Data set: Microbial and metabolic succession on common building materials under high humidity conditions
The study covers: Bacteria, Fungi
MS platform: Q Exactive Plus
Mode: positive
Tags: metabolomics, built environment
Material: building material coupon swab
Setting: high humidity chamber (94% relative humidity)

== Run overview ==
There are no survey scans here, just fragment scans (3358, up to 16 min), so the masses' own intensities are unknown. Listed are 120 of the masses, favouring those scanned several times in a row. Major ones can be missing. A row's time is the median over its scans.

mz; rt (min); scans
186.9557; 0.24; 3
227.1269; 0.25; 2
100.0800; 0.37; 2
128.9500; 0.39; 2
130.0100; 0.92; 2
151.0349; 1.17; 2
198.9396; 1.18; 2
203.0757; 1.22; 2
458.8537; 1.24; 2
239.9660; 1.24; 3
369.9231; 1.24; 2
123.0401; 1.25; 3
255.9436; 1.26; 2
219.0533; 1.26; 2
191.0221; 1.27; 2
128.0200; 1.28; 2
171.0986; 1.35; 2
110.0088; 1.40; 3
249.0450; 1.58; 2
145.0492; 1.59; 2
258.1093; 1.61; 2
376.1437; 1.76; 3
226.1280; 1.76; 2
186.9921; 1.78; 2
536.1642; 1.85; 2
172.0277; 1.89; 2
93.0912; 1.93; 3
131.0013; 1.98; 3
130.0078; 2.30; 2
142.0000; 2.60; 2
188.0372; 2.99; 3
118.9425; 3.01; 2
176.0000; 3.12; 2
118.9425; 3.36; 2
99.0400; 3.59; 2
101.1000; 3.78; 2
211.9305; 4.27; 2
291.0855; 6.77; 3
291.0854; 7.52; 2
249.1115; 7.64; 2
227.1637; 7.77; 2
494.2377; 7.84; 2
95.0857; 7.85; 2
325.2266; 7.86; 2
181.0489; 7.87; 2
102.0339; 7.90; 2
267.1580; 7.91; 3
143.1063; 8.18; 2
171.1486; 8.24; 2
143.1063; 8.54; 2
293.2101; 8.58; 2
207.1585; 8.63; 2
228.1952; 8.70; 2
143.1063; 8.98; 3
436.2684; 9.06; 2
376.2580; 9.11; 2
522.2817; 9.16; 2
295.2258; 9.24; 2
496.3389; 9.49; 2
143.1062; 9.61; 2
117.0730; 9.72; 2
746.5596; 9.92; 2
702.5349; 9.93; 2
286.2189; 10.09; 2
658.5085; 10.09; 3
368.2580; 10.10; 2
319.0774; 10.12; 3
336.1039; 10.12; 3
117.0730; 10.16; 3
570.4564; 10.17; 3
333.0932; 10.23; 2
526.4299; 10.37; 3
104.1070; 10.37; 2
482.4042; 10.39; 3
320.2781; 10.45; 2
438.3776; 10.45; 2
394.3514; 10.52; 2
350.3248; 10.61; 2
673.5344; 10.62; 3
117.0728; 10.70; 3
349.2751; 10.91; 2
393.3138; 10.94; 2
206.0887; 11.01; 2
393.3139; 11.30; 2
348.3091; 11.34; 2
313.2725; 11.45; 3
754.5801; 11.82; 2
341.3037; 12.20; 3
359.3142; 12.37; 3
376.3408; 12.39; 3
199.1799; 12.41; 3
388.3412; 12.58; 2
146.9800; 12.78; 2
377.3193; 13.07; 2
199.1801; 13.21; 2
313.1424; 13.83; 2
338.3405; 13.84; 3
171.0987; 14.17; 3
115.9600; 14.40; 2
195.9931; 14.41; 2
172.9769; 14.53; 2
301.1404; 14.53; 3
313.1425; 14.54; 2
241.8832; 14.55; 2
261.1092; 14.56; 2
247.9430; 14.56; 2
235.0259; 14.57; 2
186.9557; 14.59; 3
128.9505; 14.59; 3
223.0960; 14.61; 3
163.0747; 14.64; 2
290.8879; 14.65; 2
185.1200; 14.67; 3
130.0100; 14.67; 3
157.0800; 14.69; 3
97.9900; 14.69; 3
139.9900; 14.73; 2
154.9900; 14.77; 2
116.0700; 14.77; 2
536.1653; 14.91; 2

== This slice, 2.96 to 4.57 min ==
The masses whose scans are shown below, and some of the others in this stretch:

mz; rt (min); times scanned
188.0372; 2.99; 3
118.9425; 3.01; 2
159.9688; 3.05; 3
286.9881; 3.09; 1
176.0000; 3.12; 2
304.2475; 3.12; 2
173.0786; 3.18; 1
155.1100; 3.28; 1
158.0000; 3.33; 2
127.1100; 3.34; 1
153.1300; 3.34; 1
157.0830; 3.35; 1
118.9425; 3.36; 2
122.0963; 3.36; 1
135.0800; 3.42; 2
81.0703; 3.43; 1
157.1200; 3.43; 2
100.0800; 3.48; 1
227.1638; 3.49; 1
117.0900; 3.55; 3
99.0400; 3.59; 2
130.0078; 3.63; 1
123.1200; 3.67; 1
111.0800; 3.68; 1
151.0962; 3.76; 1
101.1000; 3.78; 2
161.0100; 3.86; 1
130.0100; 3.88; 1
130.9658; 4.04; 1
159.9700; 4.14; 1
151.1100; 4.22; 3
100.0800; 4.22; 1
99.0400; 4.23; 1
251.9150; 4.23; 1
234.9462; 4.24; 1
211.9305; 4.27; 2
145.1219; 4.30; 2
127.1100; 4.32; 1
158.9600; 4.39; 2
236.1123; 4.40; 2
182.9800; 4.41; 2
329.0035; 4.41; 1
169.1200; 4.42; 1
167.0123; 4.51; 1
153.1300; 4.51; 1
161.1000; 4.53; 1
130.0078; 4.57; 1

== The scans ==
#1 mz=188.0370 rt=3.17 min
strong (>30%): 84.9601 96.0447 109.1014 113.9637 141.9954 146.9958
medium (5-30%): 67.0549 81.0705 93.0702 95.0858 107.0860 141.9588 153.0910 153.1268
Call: Tentative composition C7H10NO3S+.
Peak formulas, by exact mass:
- 67.0549: C5H7+
- 81.0705: C6H9+
- 93.0702: C7H9+ (HNO3S lost)
- 96.0447: C5H6NO+ (C2H4O2S lost)
- 113.9637: C3NO2S+ (C4H10O lost)
- 141.9954: C5H4NO2S+ (C2H6O lost)

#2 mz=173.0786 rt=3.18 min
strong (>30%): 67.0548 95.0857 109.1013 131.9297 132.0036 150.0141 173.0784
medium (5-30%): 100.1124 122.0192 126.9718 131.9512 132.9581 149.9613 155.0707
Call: Tentative composition C6H14NaO4+. This ion alone may not settle the call. Much of the strong signal is not assigned to this ion.

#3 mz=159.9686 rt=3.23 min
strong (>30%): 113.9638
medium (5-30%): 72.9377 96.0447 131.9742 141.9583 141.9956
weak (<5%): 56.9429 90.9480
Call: Likely inorganic or metal-containing ion.

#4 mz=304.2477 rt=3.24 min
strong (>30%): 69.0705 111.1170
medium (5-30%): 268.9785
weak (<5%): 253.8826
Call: [M+NH4]+ of C16H30O4; best candidate, uncertain: 2,2,4-Trimethyl-1,3-pentadienol diisobutyrate, CC(C)C(=O)OCC(C)(C)C(OC(=O)C(C)C)C(C)C. Class: Carboxylic acids and derivatives.
Peak formulas, by exact mass:
- 69.0705: C5H9+
- 111.1170: C8H15+
Ranked candidates for C16H30O4 [M+NH4]+:
- 2,2,4-Trimethyl-1,3-pentadienol diisobutyrate, CC(C)C(=O)OCC(C)(C)C(OC(=O)C(C)C)C(C)C 0.65
- (3-butanoyloxy-2,2,4-trimethylpentyl) butanoate, CCCC(=O)OCC(C)(C)C(OC(=O)CCC)C(C)C 0.04
- other 0.31

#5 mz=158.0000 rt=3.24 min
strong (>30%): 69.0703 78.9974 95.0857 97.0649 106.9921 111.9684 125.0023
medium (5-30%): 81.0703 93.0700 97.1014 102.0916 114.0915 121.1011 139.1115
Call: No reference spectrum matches. No confident formula.

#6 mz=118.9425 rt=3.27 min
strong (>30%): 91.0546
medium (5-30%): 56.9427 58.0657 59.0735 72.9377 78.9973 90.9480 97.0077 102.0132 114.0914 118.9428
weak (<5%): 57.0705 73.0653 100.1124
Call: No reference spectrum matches. No confident formula. Neutral losses: CO to 90.9480, CH2O2 to 72.9377.

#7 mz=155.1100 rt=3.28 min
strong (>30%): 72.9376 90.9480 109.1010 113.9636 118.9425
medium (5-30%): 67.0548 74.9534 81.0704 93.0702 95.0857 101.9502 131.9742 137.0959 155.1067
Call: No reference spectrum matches. No confident formula.

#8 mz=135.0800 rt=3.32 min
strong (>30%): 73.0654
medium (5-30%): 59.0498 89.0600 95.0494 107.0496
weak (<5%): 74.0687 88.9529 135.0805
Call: The ion is C9H11O+.

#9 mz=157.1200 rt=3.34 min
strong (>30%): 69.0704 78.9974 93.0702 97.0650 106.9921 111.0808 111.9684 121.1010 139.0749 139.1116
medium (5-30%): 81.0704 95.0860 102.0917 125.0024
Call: The ion is C9H17O2+.
Peak formulas, by exact mass:
- 69.0704: C5H9+ (C4H8O2 lost)
- 81.0704: C6H9+ (C3H8O2 lost)
- 93.0702: C7H9+
- 95.0860: C7H11+ (C2H6O2 lost)
- 97.0650: C6H9O+ (C3H8O lost)
- 111.0808: C7H11O+ (C2H6O lost)
- 121.1010: C9H13+ (2 H2O lost)
- 139.1116: C9H15O+ (H2O lost)

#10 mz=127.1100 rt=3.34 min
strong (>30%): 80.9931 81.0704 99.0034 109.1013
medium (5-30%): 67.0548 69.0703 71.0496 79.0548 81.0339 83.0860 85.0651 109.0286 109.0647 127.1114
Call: Likely formula C8H14O ([M+H]+, ion C8H15O+).
Peak formulas, by exact mass:
- 67.0548: C5H7+ (C3H8O lost)
- 69.0703: C5H9+ (C3H6O lost)
- 71.0496: C4H7O+ (C4H8 lost)
- 79.0548: C6H7+
- 81.0704: C6H9+ (C2H6O lost)
- 83.0860: C6H11+ (C2H4O lost)
- 85.0651: C5H9O+ (C3H6 lost)
- 109.1013: C8H13+ (H2O lost)
- 127.1114: C8H15O+ (precursor)

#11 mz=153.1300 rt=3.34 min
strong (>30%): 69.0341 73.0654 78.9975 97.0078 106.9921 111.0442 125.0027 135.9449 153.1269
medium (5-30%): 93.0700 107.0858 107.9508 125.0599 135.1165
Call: The ion is C10H17O+. Much of the strong signal is not assigned to this ion.

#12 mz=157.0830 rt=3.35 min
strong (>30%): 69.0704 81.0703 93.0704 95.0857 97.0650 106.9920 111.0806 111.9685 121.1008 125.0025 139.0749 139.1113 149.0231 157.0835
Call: Tentative composition C6H14NaO3+. This ion alone may not settle the call. Much of the strong signal is not assigned to this ion.

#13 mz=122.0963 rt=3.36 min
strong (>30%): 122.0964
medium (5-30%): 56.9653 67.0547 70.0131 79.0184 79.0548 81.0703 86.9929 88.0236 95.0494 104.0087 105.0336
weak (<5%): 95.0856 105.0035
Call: The ion is C8H12N+. This scan alone may not settle the call.

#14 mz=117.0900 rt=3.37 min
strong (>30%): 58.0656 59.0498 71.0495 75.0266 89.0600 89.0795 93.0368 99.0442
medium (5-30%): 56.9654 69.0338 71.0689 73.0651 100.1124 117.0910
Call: The ion is C6H13O2+. Much of the strong signal is not assigned to this ion.

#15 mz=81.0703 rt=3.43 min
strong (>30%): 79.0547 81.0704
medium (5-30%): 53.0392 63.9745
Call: The ion is C6H9+. This scan alone may not settle the call.

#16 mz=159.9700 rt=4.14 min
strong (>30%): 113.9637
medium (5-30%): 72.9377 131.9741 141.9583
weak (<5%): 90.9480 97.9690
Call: Likely inorganic or metal-containing ion.

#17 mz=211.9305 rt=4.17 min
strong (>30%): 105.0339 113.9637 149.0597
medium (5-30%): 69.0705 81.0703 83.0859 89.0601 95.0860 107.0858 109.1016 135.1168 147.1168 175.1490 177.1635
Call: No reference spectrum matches. No confident formula.

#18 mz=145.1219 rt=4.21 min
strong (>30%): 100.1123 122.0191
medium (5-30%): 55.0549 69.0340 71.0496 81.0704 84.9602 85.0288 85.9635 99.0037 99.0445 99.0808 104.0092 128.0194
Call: Likely formula C8H16O2 ([M+H]+, ion C8H17O2+). Much of the strong signal is not assigned to this ion.

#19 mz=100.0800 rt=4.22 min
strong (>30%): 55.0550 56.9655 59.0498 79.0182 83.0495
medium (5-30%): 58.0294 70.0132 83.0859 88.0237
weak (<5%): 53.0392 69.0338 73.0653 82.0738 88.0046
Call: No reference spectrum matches. No confident formula.

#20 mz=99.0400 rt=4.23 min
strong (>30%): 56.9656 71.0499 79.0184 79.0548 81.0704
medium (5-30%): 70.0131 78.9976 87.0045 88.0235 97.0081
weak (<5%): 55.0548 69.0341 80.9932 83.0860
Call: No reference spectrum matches. No confident formula.

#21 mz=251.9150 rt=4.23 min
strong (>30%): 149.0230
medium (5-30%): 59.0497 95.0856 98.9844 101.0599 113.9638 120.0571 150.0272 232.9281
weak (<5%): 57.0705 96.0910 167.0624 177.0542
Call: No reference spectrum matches. No confident formula.

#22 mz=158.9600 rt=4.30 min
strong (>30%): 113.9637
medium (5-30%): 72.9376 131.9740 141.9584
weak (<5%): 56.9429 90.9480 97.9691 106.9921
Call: Likely inorganic or metal-containing ion.

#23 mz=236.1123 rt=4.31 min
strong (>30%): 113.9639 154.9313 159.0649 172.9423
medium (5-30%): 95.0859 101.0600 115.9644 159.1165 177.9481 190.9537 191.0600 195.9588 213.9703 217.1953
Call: The ion is C9H18NO6+. This scan alone may not settle the call. Much of the strong signal is not assigned to this ion.

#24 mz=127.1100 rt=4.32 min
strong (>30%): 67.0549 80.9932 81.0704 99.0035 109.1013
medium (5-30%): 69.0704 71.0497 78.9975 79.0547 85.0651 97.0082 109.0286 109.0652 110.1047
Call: Likely formula C8H14O ([M+H]+, ion C8H15O+).
Peak formulas, by exact mass:
- 67.0549: C5H7+ (C3H8O lost)
- 69.0704: C5H9+ (C3H6O lost)
- 71.0497: C4H7O+ (C4H8 lost)
- 79.0547: C6H7+
- 81.0704: C6H9+ (C2H6O lost)
- 85.0651: C5H9O+ (C3H6 lost)
- 109.1013: C8H13+ (H2O lost)

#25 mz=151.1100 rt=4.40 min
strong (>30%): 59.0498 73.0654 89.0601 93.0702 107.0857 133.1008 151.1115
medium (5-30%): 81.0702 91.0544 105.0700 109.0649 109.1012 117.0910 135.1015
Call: The ion is C10H15O+.
Peak formulas, by exact mass:
- 59.0498: C3H7O+ (C7H8 lost)
- 73.0654: C4H9O+ (C6H6 lost)
- 81.0702: C6H9+ (C4H6O lost)
- 91.0544: C7H7+ (C3H8O lost)
- 93.0702: C7H9+ (C3H6O lost)
- 105.0700: C8H9+ (C2H6O lost)
- 107.0857: C8H11+ (C2H4O lost)
- 109.0649: C7H9O+ (C3H6 lost)
- 109.1012: C8H13+ (C2H2O lost)
- 133.1008: C10H13+ (H2O lost)
- 151.1115: C10H15O+ (precursor)

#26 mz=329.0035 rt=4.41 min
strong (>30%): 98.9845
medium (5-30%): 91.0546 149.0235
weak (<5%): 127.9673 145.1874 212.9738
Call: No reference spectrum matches. Formula candidates: C12H10O9P+ 0.33. Small ions: 91.0546 C7H7+. Possible markers: 91.0546 (benzyl or tropylium).

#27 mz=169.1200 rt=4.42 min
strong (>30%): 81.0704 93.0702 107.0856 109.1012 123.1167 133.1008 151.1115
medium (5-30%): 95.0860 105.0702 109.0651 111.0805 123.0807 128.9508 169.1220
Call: Likely formula C10H16O2 ([M+H]+, ion C10H17O2+).
Peak formulas, by exact mass:
- 81.0704: C6H9+ (C4H8O2 lost)
- 93.0702: C7H9+ (C3H8O2 lost)
- 95.0860: C7H11+ (C3H6O2 lost)
- 105.0702: C8H9+
- 107.0856: C8H11+ (C2H6O2 lost)
- 109.0651: C7H9O+ (C3H8O lost)
- 109.1012: C8H13+ (C2H4O2 lost)
- 111.0805: C7H11O+ (C3H6O lost)
- 123.0807: C8H11O+ (C2H6O lost)
- 123.1167: C9H15+ (CH2O2 lost)
- 133.1008: C10H13+ (2 H2O lost)
- 151.1115: C10H15O+ (H2O lost)
- 169.1220: C10H17O2+ (precursor)

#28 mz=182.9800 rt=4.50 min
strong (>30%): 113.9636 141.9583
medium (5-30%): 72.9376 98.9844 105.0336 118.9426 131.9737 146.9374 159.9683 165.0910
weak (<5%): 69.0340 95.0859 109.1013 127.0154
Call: Likely inorganic or metal-containing ion.

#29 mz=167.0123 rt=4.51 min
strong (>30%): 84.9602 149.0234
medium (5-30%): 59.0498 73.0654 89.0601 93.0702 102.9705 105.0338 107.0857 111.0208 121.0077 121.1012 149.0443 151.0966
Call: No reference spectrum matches. No confident formula. Small ions: 59.0498 C3H7O+.

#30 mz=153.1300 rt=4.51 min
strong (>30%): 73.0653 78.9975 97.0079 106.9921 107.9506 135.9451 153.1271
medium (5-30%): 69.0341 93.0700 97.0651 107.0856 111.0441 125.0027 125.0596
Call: The ion is C10H17O+. Much of the strong signal is not assigned to this ion.

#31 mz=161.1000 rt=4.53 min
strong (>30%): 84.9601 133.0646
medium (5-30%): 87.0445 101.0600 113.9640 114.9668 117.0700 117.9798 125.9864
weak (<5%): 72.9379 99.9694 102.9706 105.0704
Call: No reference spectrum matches. No confident formula.

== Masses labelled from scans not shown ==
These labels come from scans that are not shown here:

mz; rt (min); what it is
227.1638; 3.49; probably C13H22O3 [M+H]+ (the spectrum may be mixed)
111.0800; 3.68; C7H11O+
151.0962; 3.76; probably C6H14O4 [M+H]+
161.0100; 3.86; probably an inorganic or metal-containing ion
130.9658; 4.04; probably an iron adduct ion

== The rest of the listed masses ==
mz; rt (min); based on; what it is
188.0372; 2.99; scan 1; tentatively C7H10NO3S+
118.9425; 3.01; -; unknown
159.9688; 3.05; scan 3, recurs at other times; probably an inorganic or metal-containing ion (perhaps background, or a peak's tail)
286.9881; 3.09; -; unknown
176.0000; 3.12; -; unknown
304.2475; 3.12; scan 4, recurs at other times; tentatively 2,2,4-Trimethyl-1,3-pentadienol diisobutyrate, C16H30O4 [M+NH4]+, usually a lab contaminant (perhaps background, or a peak's tail)
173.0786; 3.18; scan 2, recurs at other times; tentatively C6H14NaO4+ (the spectrum may be mixed) (perhaps background, or a peak's tail)
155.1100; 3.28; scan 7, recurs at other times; unknown (perhaps background, or a peak's tail)
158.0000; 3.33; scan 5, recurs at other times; unknown (perhaps background, or a peak's tail)
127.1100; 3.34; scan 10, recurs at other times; probably C8H14O [M+H]+ (perhaps background, or a peak's tail)
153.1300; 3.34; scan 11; probably C10H17O+ (the spectrum may be mixed)
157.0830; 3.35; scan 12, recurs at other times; tentatively C6H14NaO3+ (the spectrum may be mixed) (perhaps background, or a peak's tail)
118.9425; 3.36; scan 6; unknown
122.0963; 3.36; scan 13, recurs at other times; probably C8H12N+ (perhaps background, or a peak's tail)
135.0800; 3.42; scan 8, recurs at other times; probably C9H11O+ (perhaps background, or a peak's tail)
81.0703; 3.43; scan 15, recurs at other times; probably C6H9+ (perhaps background, or a peak's tail)
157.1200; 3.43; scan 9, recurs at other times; C9H17O2+ (perhaps background, or a peak's tail)
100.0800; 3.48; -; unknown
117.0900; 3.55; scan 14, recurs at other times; probably C6H13O2+ (the spectrum may be mixed) (perhaps background, or a peak's tail)
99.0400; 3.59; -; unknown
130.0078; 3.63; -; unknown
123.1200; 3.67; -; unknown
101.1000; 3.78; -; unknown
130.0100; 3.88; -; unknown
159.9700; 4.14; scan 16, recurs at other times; probably an inorganic or metal-containing ion (perhaps background, or a peak's tail)
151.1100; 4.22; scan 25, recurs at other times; C10H15O+ (perhaps background, or a peak's tail)
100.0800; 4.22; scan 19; unknown
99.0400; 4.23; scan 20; unknown
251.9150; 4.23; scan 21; unknown
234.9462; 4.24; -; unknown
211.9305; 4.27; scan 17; unknown
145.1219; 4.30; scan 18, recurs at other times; probably C8H16O2 [M+H]+ (the spectrum may be mixed) (perhaps background, or a peak's tail)
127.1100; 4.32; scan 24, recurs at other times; probably C8H14O [M+H]+ (perhaps background, or a peak's tail)
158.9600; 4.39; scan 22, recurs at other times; probably an inorganic or metal-containing ion (perhaps background, or a peak's tail)
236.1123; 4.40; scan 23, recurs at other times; probably C9H18NO6+ (the spectrum may be mixed) (perhaps background, or a peak's tail)
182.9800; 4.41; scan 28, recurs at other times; probably an inorganic or metal-containing ion (perhaps background, or a peak's tail)
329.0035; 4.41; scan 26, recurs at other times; unknown (perhaps background, or a peak's tail)
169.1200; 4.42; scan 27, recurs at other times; probably C10H16O2 [M+H]+ (perhaps background, or a peak's tail)
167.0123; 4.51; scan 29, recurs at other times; unknown (perhaps background, or a peak's tail)
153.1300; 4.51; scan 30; probably C10H17O+ (the spectrum may be mixed)
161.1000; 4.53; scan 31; unknown
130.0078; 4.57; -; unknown